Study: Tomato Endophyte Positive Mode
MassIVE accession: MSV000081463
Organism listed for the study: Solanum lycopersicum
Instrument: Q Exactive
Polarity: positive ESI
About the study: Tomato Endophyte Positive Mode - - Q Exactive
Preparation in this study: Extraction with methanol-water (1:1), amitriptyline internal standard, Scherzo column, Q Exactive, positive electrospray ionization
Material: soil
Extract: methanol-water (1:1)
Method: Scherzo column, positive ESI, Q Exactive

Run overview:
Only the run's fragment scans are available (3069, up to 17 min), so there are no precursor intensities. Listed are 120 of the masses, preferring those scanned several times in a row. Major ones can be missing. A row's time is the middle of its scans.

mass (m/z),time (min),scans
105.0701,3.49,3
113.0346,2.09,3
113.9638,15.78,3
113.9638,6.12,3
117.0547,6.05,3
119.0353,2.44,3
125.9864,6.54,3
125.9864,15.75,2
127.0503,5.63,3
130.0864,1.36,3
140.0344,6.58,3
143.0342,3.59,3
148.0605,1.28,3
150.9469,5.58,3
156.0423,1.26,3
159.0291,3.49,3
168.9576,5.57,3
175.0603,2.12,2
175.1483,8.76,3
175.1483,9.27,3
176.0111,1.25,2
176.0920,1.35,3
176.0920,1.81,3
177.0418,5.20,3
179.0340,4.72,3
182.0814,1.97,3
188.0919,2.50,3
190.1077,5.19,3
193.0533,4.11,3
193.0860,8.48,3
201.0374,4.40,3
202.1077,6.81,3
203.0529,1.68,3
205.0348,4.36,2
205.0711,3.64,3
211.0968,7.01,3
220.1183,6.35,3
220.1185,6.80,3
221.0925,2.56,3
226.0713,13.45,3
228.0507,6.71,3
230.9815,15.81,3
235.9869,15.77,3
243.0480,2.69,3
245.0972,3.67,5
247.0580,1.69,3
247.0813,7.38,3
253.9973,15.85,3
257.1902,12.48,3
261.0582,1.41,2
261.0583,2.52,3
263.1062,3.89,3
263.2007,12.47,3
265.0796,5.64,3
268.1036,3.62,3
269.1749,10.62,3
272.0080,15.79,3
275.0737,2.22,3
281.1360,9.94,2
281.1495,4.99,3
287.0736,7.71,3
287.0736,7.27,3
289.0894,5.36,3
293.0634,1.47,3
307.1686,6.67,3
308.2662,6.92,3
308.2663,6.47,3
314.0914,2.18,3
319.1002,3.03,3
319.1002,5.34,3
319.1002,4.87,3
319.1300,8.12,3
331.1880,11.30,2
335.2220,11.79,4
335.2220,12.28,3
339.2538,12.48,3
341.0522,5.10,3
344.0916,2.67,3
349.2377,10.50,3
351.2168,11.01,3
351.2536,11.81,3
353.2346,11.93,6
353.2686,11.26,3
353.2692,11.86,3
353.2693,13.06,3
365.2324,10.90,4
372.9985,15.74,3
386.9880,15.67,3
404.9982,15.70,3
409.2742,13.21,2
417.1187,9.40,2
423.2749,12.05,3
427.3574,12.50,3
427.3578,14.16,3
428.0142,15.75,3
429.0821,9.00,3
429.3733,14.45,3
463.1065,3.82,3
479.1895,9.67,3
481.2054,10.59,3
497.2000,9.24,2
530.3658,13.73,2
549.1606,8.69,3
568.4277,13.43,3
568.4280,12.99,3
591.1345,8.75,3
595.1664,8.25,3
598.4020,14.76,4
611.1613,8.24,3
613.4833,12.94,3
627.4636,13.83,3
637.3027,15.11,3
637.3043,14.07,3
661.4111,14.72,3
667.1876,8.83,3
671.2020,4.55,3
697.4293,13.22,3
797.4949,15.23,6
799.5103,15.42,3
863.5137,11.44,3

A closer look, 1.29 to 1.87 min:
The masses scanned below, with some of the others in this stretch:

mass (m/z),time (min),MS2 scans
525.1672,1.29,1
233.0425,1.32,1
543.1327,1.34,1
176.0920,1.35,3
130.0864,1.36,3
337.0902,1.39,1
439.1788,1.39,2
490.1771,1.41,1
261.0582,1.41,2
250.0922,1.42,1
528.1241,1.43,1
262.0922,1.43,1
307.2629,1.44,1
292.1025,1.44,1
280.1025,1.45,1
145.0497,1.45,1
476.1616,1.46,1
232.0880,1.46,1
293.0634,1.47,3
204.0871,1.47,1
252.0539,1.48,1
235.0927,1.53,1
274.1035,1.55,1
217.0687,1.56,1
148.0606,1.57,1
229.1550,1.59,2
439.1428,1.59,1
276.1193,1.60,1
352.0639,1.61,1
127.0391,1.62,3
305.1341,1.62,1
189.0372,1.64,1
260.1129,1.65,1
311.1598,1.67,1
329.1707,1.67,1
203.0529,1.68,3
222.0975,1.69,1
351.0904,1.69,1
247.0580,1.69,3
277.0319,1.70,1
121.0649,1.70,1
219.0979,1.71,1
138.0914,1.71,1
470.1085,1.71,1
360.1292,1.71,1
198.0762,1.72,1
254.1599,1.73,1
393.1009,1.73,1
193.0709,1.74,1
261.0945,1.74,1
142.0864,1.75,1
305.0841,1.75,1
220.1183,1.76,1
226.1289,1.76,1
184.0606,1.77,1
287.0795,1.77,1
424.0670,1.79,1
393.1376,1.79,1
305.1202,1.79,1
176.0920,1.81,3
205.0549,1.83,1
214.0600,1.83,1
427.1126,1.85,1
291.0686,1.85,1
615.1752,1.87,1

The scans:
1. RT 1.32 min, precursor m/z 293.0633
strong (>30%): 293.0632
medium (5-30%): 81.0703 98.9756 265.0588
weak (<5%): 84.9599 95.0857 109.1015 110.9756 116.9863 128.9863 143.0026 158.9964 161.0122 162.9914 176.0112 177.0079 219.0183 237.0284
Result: Reads as calcium adduct ion (CaC6H18N2O7Na+). Estimated probability 0.51.

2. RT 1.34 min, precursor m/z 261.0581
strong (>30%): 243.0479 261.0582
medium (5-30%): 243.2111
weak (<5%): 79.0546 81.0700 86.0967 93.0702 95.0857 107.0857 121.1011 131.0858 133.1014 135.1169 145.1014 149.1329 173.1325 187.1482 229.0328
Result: C8H14NaO8+; most likely C8H14O8 as [M+Na]+. No structure assigned. Estimated probability 0.97.
Peak formulas, by exact mass: m/z 261.0582 precursor | m/z 243.0479 C8H12NaO7+ (loss of H2O) | m/z 229.0328 C7H10NaO7+ (loss of CH4O) | m/z 81.0700 C6H9+ | m/z 79.0546 C6H7+

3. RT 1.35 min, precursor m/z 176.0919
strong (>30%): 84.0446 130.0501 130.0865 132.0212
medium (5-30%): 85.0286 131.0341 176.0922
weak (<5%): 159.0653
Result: Tentatively Poly(gamma-ethyl L-glutamate), CCOC(=O)CCC(N)C(=O)O (C7H13NO4, [M+H]+). Estimated probability 0.63.
Ranked candidates for C7H13NO4 [M+H]+: Poly(gamma-ethyl L-glutamate), CCOC(=O)CCC(N)C(=O)O: 0.63 | none of these: 0.37
Peak formulas, by exact mass: m/z 176.0922 precursor | m/z 131.0341 C5H7O4+ (loss of C2H7N) | m/z 130.0865 C6H12NO2+ (loss of CH2O2) | m/z 130.0501 C5H8NO3+ (loss of C2H6O) | m/z 85.0286 C4H5O2+ (loss of C3H9NO2) | m/z 84.0446 C4H6NO+ (loss of C3H8O3)

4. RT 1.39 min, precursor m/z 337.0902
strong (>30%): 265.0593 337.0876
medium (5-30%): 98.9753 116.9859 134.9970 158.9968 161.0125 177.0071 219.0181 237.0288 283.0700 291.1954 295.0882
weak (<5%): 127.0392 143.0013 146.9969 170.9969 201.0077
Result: Low-mass fragments fit 127.0392 C6H7O3+.

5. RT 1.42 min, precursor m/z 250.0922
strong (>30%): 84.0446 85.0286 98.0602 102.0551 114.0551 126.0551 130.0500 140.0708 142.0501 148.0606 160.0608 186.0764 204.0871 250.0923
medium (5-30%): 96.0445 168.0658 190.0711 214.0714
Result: C9H16NO7+; most likely C9H15NO7 as [M+H]+. No structure assigned. Estimated probability 0.91.
Ranked candidates for C9H15NO7 [M+H]+: O=C(O)CCC(NCCC(O)C(=O)O)C(=O)O (in silico): 0.15 | CC(N=CC1(O)OCC(O)C(O)C1O)C(=O)O: 0.03 | O=C(O)CCC(NCC(O)CC(=O)O)C(=O)O (in silico): 0.03 | none of these: 0.79
Peak formulas, by exact mass: m/z 250.0923 precursor | m/z 214.0714 C9H12NO5+ (loss of 2 H2O) | m/z 204.0871 C8H14NO5+ (loss of CH2O2) | m/z 190.0711 C7H12NO5+ (loss of C2H4O2) | m/z 186.0764 C8H12NO4+ (loss of CH2O2 + H2O) | m/z 168.0658 C8H10NO3+ | m/z 160.0608 C6H10NO4+ (loss of C3H6O3) | m/z 148.0606 C5H10NO4+ | m/z 142.0501 C6H8NO3+ | m/z 140.0708 C7H10NO2+ | m/z 130.0500 C5H8NO3+ | m/z 126.0551 C6H8NO2+ | m/z 114.0551 C5H8NO2+ | m/z 102.0551 C4H8NO2+ | m/z 98.0602 C5H8NO+ | m/z 96.0445 C5H6NO+ | m/z 85.0286 C4H5O2+ | m/z 84.0446 C4H6NO+

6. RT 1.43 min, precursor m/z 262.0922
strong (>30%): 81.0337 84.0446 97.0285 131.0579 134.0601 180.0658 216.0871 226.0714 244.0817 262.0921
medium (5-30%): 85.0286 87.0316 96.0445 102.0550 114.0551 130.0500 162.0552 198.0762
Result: Composition C10H16NO7+; not identified further. Estimated probability 0.94.
Peak formulas, by exact mass: m/z 262.0921 precursor | m/z 244.0817 C10H14NO6+ (loss of H2O) | m/z 226.0714 C10H12NO5+ (loss of 2 H2O) | m/z 216.0871 C9H14NO5+ (loss of CH2O2) | m/z 198.0762 C9H12NO4+ (loss of CH2O2 + H2O) | m/z 180.0658 C9H10NO3+ | m/z 162.0552 C9H8NO2+ | m/z 134.0601 C8H8NO+ | m/z 130.0500 C5H8NO3+ | m/z 114.0551 C5H8NO2+ | m/z 102.0550 C4H8NO2+ | m/z 97.0285 C5H5O2+ | m/z 96.0445 C5H6NO+ | m/z 85.0286 C4H5O2+ | m/z 84.0446 C4H6NO+ | m/z 81.0337 C5H5O+

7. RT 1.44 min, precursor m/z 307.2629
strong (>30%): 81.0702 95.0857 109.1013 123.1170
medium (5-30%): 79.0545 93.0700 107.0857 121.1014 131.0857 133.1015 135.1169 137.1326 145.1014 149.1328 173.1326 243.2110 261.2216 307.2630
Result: C20H35O2+; most likely C20H34O2 as [M+H]+. No structure assigned. Estimated probability 0.97.
Peak formulas, by exact mass: m/z 307.2630 precursor | m/z 261.2216 C18H29O+ (loss of C2H6O) | m/z 243.2110 C18H27+ | m/z 149.1328 C11H17+ | m/z 145.1014 C11H13+ | m/z 137.1326 C10H17+ | m/z 135.1169 C10H15+ | m/z 133.1015 C10H13+ | m/z 131.0857 C10H11+ | m/z 123.1170 C9H15+ | m/z 121.1014 C9H13+ | m/z 109.1013 C8H13+ | m/z 107.0857 C8H11+ | m/z 95.0857 C7H11+ | m/z 93.0700 C7H9+ | m/z 81.0702 C6H9+ | m/z 79.0545 C6H7+

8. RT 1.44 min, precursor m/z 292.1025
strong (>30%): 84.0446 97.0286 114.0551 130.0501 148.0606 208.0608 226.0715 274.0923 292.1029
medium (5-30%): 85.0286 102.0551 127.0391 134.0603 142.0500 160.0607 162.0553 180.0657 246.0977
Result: Composition C11H18NO8+; not identified further. Estimated probability 1.00.
Peak formulas, by exact mass: m/z 292.1029 precursor | m/z 274.0923 C11H16NO7+ (loss of H2O) | m/z 246.0977 C10H16NO6+ (loss of CH2O2) | m/z 226.0715 C10H12NO5+ | m/z 208.0608 C10H10NO4+ | m/z 180.0657 C9H10NO3+ | m/z 162.0553 C9H8NO2+ | m/z 160.0607 C6H10NO4+ | m/z 148.0606 C5H10NO4+ | m/z 142.0500 C6H8NO3+ | m/z 134.0603 C8H8NO+ | m/z 130.0501 C5H8NO3+ | m/z 127.0391 C6H7O3+ | m/z 114.0551 C5H8NO2+ | m/z 102.0551 C4H8NO2+ | m/z 97.0286 C5H5O2+ | m/z 85.0286 C4H5O2+ | m/z 84.0446 C4H6NO+

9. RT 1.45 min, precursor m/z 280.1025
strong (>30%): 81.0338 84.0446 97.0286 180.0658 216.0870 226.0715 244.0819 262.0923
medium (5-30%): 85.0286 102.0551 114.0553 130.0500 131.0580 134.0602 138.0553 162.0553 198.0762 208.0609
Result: C10H18NO8+; most likely C10H17NO8 as [M+H]+. No structure assigned. Estimated probability 0.98.
Ranked candidates for C10H17NO8 [M+H]+: O=C(O)CCC(NCC1(O)OCC(O)C1O)C(=O)O (in silico): 0.07 | O=C(O)CCC(NCC(=O)C(O)C(O)CO)C(=O)O (in silico): 0.04 | NC(CCC(=O)O)C(=O)OCC1OC(O)C(O)C1O: 0.04 | none of these: 0.85
Peak formulas, by exact mass: m/z 262.0923 C10H16NO7+ (loss of H2O) | m/z 244.0819 C10H14NO6+ (loss of 2 H2O) | m/z 226.0715 C10H12NO5+ (loss of 3 H2O) | m/z 216.0870 C9H14NO5+ (loss of CH2O2 + H2O) | m/z 208.0609 C10H10NO4+ | m/z 198.0762 C9H12NO4+ | m/z 180.0658 C9H10NO3+ | m/z 162.0553 C9H8NO2+ | m/z 138.0553 C7H8NO2+ | m/z 134.0602 C8H8NO+ | m/z 130.0500 C5H8NO3+ | m/z 114.0553 C5H8NO2+ | m/z 102.0551 C4H8NO2+ | m/z 97.0286 C5H5O2+ | m/z 85.0286 C4H5O2+ | m/z 84.0446 C4H6NO+ | m/z 81.0338 C5H5O+

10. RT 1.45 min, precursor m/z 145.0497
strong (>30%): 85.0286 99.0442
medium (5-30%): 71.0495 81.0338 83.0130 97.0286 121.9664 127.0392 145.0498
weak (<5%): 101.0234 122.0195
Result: Composition C6H9O4+; not identified further. Estimated probability 1.00.
Peak formulas, by exact mass: m/z 145.0498 precursor | m/z 127.0392 C6H7O3+ (loss of H2O) | m/z 99.0442 C5H7O2+ (loss of CH2O2) | m/z 97.0286 C5H5O2+ (loss of CH4O2) | m/z 85.0286 C4H5O2+ (loss of C2H4O2) | m/z 83.0130 C4H3O2+ (loss of C2H6O2) | m/z 81.0338 C5H5O+ (loss of CH2O2 + H2O) | m/z 71.0495 C4H7O+ (loss of C2H2O3)

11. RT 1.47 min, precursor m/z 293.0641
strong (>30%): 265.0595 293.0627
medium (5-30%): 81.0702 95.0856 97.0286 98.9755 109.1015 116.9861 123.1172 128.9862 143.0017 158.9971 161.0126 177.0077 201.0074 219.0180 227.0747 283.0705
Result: Reads as calcium adduct ion (CaC6H18N2O7Na+). Estimated probability 0.51.

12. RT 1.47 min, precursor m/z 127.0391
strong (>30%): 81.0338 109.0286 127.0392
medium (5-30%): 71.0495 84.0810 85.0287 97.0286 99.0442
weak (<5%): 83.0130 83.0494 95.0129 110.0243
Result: Precursor loses H2O to 109.0286, CO to 99.0442, CH2O to 97.0286, CH2O2 to 81.0338. Low-mass fragments fit 109.0286 C6H5O2+, 99.0442 C5H7O2+, 97.0286 C5H5O2+, 85.0287 C4H5O2+, 83.0130 C4H3O2+, 81.0338 C5H5O+, 71.0495 C4H7O+.

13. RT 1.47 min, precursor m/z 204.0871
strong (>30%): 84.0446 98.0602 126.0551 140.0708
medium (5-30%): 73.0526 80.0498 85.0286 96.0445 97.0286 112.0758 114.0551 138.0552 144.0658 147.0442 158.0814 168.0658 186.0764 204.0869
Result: Composition C8H14NO5+; not identified further. Estimated probability 1.00.
Peak formulas, by exact mass: m/z 204.0869 precursor | m/z 186.0764 C8H12NO4+ (loss of H2O) | m/z 168.0658 C8H10NO3+ (loss of 2 H2O) | m/z 158.0814 C7H12NO3+ (loss of CH2O2) | m/z 144.0658 C6H10NO3+ (loss of C2H4O2) | m/z 140.0708 C7H10NO2+ (loss of CH2O2 + H2O) | m/z 138.0552 C7H8NO2+ | m/z 126.0551 C6H8NO2+ (loss of C2H6O3) | m/z 114.0551 C5H8NO2+ (loss of C3H6O3) | m/z 112.0758 C6H10NO+ (loss of C2H4O4) | m/z 98.0602 C5H8NO+ | m/z 97.0286 C5H5O2+ | m/z 96.0445 C5H6NO+ | m/z 85.0286 C4H5O2+ | m/z 84.0446 C4H6NO+ | m/z 80.0498 C5H6N+

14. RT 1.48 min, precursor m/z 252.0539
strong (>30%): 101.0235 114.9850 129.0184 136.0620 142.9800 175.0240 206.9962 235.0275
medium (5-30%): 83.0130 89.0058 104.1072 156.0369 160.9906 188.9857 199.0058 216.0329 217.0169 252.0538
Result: C8H14NO6S+; most likely C8H13NO6S as [M+H]+. No structure assigned. Estimated probability 0.87.
Ranked candidates for C8H13NO6S [M+H]+: NCCSC(C(=O)O)C(CC(=O)O)C(=O)O (in silico): 0.11 | none of these: 0.89
Peak formulas, by exact mass: m/z 252.0538 precursor | m/z 235.0275 C8H11O6S+ (loss of NH3) | m/z 217.0169 C8H9O5S+ (loss of H2O + NH3) | m/z 216.0329 C8H10NO4S+ (loss of 2 H2O) | m/z 206.9962 C6H7O6S+ (loss of C2H7N) | m/z 199.0058 C8H7O4S+ (loss of 2 H2O + NH3) | m/z 188.9857 C6H5O5S+ | m/z 175.0240 C6H7O6+ (loss of C2H7NS) | m/z 160.9906 C5H5O4S+ (loss of C3H9NO2) | m/z 142.9800 C5H3O3S+ | m/z 129.0184 C5H5O4+ | m/z 114.9850 C4H3O2S+ | m/z 104.1072 C5H14NO+ | m/z 101.0235 C4H5O3+ | m/z 89.0058 C3H5OS+ | m/z 83.0130 C4H3O2+

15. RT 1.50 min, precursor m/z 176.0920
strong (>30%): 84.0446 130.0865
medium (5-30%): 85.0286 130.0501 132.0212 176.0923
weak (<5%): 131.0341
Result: [M+H]+ of C7H13NO4, probably Poly(gamma-ethyl L-glutamate), CCOC(=O)CCC(N)C(=O)O. Estimated probability 0.77.
Ranked candidates for C7H13NO4 [M+H]+: Poly(gamma-ethyl L-glutamate), CCOC(=O)CCC(N)C(=O)O: 0.77 | none of these: 0.23
Peak formulas, by exact mass: m/z 176.0923 precursor | m/z 131.0341 C5H7O4+ (loss of C2H7N) | m/z 130.0865 C6H12NO2+ (loss of CH2O2) | m/z 130.0501 C5H8NO3+ (loss of C2H6O) | m/z 85.0286 C4H5O2+ (loss of C3H9NO2) | m/z 84.0446 C4H6NO+ (loss of C3H8O3)

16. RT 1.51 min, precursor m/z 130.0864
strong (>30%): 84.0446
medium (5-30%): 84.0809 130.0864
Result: Composition C6H12NO2+; not identified further. May be an in-source fragment. Estimated probability 1.00.
Peak formulas, by exact mass: m/z 130.0864 precursor | m/z 84.0809 C5H10N+ (loss of CH2O2) | m/z 84.0446 C4H6NO+ (loss of C2H6O)

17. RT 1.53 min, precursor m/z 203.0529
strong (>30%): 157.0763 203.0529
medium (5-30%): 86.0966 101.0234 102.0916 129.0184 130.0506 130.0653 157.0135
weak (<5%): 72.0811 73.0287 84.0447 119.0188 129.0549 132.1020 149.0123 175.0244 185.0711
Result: Low-mass fragments fit 157.0763 C10H9N2+, 157.0135 C6H5O5+, 130.0653 C9H8N+, 130.0506 C5H8NO3+, 84.0447 C4H6NO+, 73.0287 C3H5O2+.

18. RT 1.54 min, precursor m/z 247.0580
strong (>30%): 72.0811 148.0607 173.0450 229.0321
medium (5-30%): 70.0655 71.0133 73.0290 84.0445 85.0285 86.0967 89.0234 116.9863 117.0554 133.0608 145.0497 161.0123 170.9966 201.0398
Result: Low-mass fragments fit 117.0554 C5H9O3+, 89.0234 C3H5O3+, 86.0967 C5H12N+, 85.0285 C4H5O2+, 84.0445 C4H6NO+, 73.0290 C3H5O2+, 72.0811 C4H10N+, 71.0133 C3H3O2+, 70.0655 C4H8N+.

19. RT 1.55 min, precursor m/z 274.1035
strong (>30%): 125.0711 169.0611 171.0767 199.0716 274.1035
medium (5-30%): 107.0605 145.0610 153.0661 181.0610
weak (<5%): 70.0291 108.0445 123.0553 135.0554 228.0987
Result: C10H16N3O6+; most likely C10H15N3O6 as [M+H]+. No structure assigned. Estimated probability 0.86.
Peak formulas, by exact mass: m/z 274.1035 precursor | m/z 199.0716 C8H11N2O4+ (loss of C2H5NO2) | m/z 181.0610 C8H9N2O3+ (loss of C2H7NO3) | m/z 171.0767 C7H11N2O3+ | m/z 169.0611 C7H9N2O3+ | m/z 153.0661 C7H9N2O2+ | m/z 145.0610 C5H9N2O3+ | m/z 125.0711 C6H9N2O+ | m/z 107.0605 C6H7N2+

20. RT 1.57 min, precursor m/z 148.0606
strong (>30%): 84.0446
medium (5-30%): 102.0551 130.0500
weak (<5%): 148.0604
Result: Composition C5H10NO4+; not identified further. Estimated probability 1.00. Likely class: Carboxylic acids and derivatives.
Peak formulas, by exact mass: m/z 148.0604 precursor | m/z 130.0500 C5H8NO3+ (loss of H2O) | m/z 102.0551 C4H8NO2+ (loss of CH2O2) | m/z 84.0446 C4H6NO+ (loss of CH2O2 + H2O)

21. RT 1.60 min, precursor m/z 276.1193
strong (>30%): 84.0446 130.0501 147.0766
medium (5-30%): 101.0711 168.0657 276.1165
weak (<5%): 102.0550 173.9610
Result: Putatively gamma-Glutamylglutamine (C10H17N3O6, [M+H]+): NC(=O)CCC(NC(=O)CCC(N)C(=O)O)C(=O)O Could also be Glu-Gln (NC(=O)CCC(NC(=O)C(N)CCC(=O)O)C(=O)O).
Peak formulas, by exact mass: m/z 276.1165 precursor | m/z 168.0657 C8H10NO3+ | m/z 147.0766 C5H11N2O3+ | m/z 130.0501 C5H8NO3+ | m/z 102.0550 C4H8NO2+ | m/z 101.0711 C4H9N2O+ | m/z 84.0446 C4H6NO+

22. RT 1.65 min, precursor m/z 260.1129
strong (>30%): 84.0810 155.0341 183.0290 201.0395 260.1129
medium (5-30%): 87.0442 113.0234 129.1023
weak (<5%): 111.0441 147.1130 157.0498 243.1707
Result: Tentative composition C11H18NO6+. Estimated probability 0.51.
Peak formulas, by exact mass: m/z 260.1129 precursor | m/z 201.0395 C8H9O6+ (loss of C3H9N) | m/z 183.0290 C8H7O5+ | m/z 157.0498 C7H9O4+ | m/z 155.0341 C7H7O4+ | m/z 113.0234 C5H5O3+ | m/z 111.0441 C6H7O2+ | m/z 87.0442 C4H7O2+ | m/z 84.0810 C5H10N+

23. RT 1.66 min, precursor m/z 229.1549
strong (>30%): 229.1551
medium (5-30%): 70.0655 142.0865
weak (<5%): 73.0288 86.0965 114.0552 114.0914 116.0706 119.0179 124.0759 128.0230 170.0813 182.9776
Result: Composition C11H21N2O3+; not identified further. Estimated probability 0.96.
Ranked candidates: Tmap, CC(C(=O)N1CCCC1C(=O)[O-])[N+](C)(C)C as [M]+: 0.27 | C[N+](C)(C)CCC(=O)N1CCCC1C(=O)O as [M]+ (in silico): 0.05 | none of these: 0.68
Peak formulas, by exact mass: m/z 229.1551 precursor | m/z 170.0813 C8H12NO3+ (loss of C3H9N) | m/z 142.0865 C7H12NO2+ (loss of C4H9NO) | m/z 124.0759 C7H10NO+ | m/z 116.0706 C5H10NO2+ | m/z 114.0552 C5H8NO2+ | m/z 86.0965 C5H12N+ | m/z 70.0655 C4H8N+

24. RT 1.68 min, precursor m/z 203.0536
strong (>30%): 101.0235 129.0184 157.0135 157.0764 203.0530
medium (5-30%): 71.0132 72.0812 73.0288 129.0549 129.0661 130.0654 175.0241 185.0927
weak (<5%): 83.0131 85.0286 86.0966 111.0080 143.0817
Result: Tentative composition C6H12NaO6+. A better scan would help confirm this. Estimated probability 0.71.
Peak formulas, by exact mass: m/z 203.0530 precursor | m/z 129.0549 C6H9O3+ | m/z 129.0184 C5H5O4+ | m/z 111.0080 C5H3O3+ | m/z 101.0235 C4H5O3+ | m/z 85.0286 C4H5O2+ | m/z 83.0131 C4H3O2+ | m/z 73.0288 C3H5O2+ | m/z 71.0132 C3H3O2+

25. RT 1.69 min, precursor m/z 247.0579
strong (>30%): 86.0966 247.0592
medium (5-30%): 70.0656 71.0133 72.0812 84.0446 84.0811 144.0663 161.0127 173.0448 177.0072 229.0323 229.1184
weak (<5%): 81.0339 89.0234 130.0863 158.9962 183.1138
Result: Low-mass fragments fit 144.0663 C6H10NO3+, 86.0966 C5H12N+, 84.0811 C5H10N+, 84.0446 C4H6NO+, 72.0812 C4H10N+, 71.0133 C3H3O2+, 70.0656 C4H8N+.

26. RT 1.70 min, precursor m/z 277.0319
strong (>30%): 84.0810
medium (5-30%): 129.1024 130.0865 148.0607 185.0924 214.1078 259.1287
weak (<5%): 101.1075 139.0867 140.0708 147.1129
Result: Tentative formulas, best first: C9H13N2O4S2+ 0.10.

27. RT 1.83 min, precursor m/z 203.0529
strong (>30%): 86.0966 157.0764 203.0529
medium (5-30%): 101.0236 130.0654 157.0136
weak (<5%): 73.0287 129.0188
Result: Low-mass fragments fit 157.0764 C10H9N2+, 157.0136 C6H5O5+, 130.0654 C9H8N+, 129.0188 C5H5O4+, 73.0287 C3H5O2+.

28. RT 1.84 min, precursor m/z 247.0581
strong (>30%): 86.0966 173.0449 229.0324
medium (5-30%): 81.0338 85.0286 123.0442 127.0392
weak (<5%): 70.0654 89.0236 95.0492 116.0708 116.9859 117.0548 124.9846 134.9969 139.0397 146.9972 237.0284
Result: Low-mass fragments fit 127.0392 C6H7O3+, 123.0442 C7H7O2+, 86.0966 C5H12N+, 85.0286 C4H5O2+, 81.0338 C5H5O+.

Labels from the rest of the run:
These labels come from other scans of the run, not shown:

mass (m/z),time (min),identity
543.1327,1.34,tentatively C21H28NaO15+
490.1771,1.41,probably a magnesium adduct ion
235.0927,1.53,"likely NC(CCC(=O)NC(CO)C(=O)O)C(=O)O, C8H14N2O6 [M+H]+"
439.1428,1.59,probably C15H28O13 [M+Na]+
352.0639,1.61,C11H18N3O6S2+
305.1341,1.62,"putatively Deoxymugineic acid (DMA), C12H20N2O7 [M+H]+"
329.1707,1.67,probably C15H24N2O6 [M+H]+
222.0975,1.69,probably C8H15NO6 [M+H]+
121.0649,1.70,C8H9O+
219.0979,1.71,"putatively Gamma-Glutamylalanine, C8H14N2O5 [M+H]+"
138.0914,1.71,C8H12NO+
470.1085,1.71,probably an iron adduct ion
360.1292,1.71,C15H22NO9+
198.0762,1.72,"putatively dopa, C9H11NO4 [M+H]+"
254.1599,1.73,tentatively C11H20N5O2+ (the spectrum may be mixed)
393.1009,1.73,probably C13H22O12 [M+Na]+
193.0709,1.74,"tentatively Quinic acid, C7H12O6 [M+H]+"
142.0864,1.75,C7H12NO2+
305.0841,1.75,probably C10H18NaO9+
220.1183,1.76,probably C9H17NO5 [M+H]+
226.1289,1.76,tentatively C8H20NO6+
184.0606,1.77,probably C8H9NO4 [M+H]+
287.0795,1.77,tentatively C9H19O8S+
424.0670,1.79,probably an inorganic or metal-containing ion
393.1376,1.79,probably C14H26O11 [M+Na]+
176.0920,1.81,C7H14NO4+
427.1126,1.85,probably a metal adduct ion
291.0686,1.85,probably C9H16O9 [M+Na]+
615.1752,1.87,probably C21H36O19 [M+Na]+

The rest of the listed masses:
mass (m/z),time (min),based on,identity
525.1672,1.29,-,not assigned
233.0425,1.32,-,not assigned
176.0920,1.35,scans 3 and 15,"likely Poly(gamma-ethyl L-glutamate), C7H13NO4 [M+H]+"
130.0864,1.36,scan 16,C6H12NO2+
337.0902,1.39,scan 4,not assigned
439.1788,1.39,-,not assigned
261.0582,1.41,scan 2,probably C8H14O8 [M+Na]+
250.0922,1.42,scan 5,probably C9H15NO7 [M+H]+
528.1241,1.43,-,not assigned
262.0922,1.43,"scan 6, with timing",probably [M+H-H2O]+ of the molecule that gives 280.1025 (C10H17NO8)
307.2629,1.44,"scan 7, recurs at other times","probably C20H34O2 [M+H]+ (perhaps background, or a peak's tail)"
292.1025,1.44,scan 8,C11H18NO8+
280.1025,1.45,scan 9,probably C10H17NO8 [M+H]+
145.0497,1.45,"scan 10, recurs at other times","C6H9O4+ (perhaps background, or a peak's tail)"
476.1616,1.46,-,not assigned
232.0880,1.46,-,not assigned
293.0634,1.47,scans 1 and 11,probably a calcium adduct ion
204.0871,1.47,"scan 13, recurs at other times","C8H14NO5+ (perhaps background, or a peak's tail)"
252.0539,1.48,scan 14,probably C8H13NO6S [M+H]+
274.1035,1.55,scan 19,probably C10H15N3O6 [M+H]+
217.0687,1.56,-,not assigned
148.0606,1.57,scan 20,C5H10NO4+
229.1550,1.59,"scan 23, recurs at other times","C11H21N2O3+ (perhaps background, or a peak's tail)"
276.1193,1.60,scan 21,"putatively gamma-Glutamylglutamine or an isomer, C10H17N3O6 [M+H]+"
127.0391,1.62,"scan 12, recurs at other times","not assigned (perhaps background, or a peak's tail)"
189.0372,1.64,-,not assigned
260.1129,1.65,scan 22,tentatively C11H18NO6+
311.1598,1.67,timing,probably [M+H-H2O]+ of the molecule that gives 329.1707 (C15H24N2O6)
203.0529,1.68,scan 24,tentatively C6H12NaO6+
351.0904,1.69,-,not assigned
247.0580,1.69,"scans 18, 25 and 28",not assigned
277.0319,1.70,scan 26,not assigned
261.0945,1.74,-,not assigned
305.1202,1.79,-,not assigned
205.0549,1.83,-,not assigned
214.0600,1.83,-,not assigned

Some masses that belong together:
- At 1.45 min, 2 masses probably come from one molecule, C10H17NO8: 280.1025 [M+H]+ and 262.0922 [M+H-H2O]+.
- At 1.67 min, 2 masses probably come from one molecule, C15H24N2O6: 329.1707 [M+H]+ and 311.1598 [M+H-H2O]+.